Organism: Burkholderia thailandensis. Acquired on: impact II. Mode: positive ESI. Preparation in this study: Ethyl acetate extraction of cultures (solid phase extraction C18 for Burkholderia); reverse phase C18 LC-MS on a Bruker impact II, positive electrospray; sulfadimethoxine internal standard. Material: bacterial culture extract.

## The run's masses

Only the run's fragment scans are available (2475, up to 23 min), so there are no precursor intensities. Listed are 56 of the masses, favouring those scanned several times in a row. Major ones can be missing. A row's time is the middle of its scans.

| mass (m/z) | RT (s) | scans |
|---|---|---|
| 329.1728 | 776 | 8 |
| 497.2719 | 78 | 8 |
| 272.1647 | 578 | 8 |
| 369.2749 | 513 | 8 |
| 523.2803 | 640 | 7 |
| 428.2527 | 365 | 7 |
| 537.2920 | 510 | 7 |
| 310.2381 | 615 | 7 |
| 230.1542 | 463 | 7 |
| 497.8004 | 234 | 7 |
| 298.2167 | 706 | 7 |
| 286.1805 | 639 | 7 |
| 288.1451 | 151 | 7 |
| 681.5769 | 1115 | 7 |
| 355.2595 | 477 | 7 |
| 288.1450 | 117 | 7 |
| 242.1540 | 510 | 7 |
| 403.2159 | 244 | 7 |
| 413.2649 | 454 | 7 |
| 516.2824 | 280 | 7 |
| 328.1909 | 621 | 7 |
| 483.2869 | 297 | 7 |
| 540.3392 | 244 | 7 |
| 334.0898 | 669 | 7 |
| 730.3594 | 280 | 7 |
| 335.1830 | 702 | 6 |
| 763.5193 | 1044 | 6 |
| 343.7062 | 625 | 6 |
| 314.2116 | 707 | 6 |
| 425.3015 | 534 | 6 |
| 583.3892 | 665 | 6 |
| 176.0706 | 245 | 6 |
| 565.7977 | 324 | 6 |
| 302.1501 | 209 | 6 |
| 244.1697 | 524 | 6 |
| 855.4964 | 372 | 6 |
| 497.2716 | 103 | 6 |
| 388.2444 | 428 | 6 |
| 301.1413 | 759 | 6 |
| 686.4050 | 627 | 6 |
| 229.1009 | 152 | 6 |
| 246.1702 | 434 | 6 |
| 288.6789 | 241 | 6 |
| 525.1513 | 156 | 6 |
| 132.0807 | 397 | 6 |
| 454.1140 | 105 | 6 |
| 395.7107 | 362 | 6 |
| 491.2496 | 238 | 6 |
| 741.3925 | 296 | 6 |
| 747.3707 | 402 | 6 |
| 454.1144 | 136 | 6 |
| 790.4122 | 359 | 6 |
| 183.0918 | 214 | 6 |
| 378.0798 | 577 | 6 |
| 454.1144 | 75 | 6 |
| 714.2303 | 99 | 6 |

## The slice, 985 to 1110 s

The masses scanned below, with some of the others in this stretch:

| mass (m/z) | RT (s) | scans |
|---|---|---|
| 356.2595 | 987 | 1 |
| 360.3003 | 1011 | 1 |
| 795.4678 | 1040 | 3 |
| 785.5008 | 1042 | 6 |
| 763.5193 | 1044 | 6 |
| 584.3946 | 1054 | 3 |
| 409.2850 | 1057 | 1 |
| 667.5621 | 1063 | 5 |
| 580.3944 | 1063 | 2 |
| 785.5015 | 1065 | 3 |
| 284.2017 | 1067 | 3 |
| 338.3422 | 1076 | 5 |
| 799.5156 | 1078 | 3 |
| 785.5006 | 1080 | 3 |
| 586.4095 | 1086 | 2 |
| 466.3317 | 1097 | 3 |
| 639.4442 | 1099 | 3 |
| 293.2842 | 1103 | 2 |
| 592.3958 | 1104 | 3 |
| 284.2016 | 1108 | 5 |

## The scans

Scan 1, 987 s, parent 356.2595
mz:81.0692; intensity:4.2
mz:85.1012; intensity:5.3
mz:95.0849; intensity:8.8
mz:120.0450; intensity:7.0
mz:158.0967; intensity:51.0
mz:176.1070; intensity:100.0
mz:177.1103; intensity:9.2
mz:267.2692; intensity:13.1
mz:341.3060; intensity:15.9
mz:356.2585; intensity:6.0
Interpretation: Best ion formula, uncertain: C23H34NO2+.
Peak formulas, by exact mass:
  81.0692 C6H9+
  85.1012 C6H13+
  95.0849 C7H11+
  120.0450 C7H6NO+
  158.0967 C11H12N+
  176.1070 C11H14NO+
  356.2585 precursor

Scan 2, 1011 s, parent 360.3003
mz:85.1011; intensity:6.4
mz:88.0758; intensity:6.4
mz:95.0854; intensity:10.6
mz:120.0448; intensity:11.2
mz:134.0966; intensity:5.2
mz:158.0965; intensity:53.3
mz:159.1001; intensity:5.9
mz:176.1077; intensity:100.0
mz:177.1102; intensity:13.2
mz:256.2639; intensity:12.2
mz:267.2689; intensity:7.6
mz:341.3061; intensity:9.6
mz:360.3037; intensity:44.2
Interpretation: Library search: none. Formula: undetermined. Fragments with one fitting formula: 158.0965 C11H12N+, 134.0966 C9H12N+, 95.0854 C7H11+, 88.0758 C4H10NO+, 85.1011 C6H13+.

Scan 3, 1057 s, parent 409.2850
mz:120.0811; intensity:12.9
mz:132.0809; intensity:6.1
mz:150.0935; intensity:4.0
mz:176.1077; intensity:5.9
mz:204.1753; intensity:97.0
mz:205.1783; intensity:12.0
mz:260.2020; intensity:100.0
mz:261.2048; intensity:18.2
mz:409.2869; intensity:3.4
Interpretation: Likely formula C26H36N2O2 ([M+H]+, ion C26H37N2O2+).

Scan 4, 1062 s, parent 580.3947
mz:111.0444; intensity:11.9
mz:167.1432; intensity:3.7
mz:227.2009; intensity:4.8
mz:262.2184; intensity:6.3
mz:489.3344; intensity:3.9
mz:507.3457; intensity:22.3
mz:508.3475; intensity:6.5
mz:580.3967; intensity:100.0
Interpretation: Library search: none. Formula: undetermined. Fragments with one fitting formula: 167.1432 C11H19O+, 111.0444 C6H7O2+.

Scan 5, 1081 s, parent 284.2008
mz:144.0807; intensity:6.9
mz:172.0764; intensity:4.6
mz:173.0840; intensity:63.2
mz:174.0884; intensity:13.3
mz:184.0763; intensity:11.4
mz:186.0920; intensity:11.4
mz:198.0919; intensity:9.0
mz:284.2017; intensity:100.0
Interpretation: Likely formula C19H25NO ([M+H]+, ion C19H26NO+).
Peak formulas, by exact mass:
  144.0807 C10H10N+
  172.0764 C11H10NO+
  173.0840 C11H11NO+•
  184.0763 C12H10NO+
  186.0920 C12H12NO+ loss of C7H14
  198.0919 C13H12NO+ loss of C6H14
  284.2017 precursor

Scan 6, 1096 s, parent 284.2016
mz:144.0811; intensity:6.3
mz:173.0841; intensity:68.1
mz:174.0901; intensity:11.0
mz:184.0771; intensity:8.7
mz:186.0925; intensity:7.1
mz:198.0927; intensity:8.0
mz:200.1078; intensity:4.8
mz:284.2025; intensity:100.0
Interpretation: Likely formula C19H25NO ([M+H]+, ion C19H26NO+).
Peak formulas, by exact mass:
  144.0811 C10H10N+
  173.0841 C11H11NO+•
  200.1078 C13H14NO+ loss of C6H12
  284.2025 precursor

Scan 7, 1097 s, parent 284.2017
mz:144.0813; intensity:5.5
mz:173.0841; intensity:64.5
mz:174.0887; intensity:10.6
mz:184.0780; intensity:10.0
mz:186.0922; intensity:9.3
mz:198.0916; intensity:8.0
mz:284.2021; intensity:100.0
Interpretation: Likely formula C19H25NO ([M+H]+, ion C19H26NO+).
Peak formulas, by exact mass:
  144.0813 C10H10N+
  173.0841 C11H11NO+•
  186.0922 C12H12NO+ loss of C7H14
  198.0916 C13H12NO+ loss of C6H14
  284.2021 precursor

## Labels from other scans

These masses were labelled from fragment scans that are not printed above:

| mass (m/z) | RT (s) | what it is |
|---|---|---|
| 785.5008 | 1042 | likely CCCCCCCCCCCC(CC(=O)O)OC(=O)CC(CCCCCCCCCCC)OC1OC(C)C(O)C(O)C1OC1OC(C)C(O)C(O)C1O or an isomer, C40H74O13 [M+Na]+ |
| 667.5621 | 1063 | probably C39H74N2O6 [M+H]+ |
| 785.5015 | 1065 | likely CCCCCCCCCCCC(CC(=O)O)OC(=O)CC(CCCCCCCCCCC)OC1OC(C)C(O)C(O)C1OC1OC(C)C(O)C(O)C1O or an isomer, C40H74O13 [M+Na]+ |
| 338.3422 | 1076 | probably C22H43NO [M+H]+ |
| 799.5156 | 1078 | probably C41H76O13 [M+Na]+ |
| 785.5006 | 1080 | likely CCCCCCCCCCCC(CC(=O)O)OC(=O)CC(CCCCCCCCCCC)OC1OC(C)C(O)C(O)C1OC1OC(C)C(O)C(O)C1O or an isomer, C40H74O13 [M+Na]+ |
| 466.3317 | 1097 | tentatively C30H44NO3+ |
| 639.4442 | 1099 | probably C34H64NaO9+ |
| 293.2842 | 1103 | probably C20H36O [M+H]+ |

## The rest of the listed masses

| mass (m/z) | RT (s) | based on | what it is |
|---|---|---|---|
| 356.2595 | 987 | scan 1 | tentatively C23H34NO2+ |
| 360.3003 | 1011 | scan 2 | unlabelled |
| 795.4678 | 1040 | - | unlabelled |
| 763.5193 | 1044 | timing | probably [M+H]+ of the molecule that gives 785.5008 (C40H74O13) |
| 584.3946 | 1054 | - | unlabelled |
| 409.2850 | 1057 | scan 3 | probably C26H36N2O2 [M+H]+ |
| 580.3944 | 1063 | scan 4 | unlabelled |
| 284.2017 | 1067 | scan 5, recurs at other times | probably C19H25NO [M+H]+ (perhaps background, or a peak's tail) |
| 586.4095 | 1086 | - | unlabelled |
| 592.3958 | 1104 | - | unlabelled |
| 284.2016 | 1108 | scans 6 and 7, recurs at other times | probably C19H25NO [M+H]+ (perhaps background, or a peak's tail) |

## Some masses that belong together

- At 1042 s, 2 masses probably come from one molecule, likely CCCCCCCCCCCC(CC(=O)O)OC(=O)CC(CCCCCCCCCCC)OC1OC(C)C(O)C(O)C1OC1OC(C)C(O)C(O)C1O or an isomer (C40H74O13): 785.5008 [M+Na]+ and 763.5193 [M+H]+.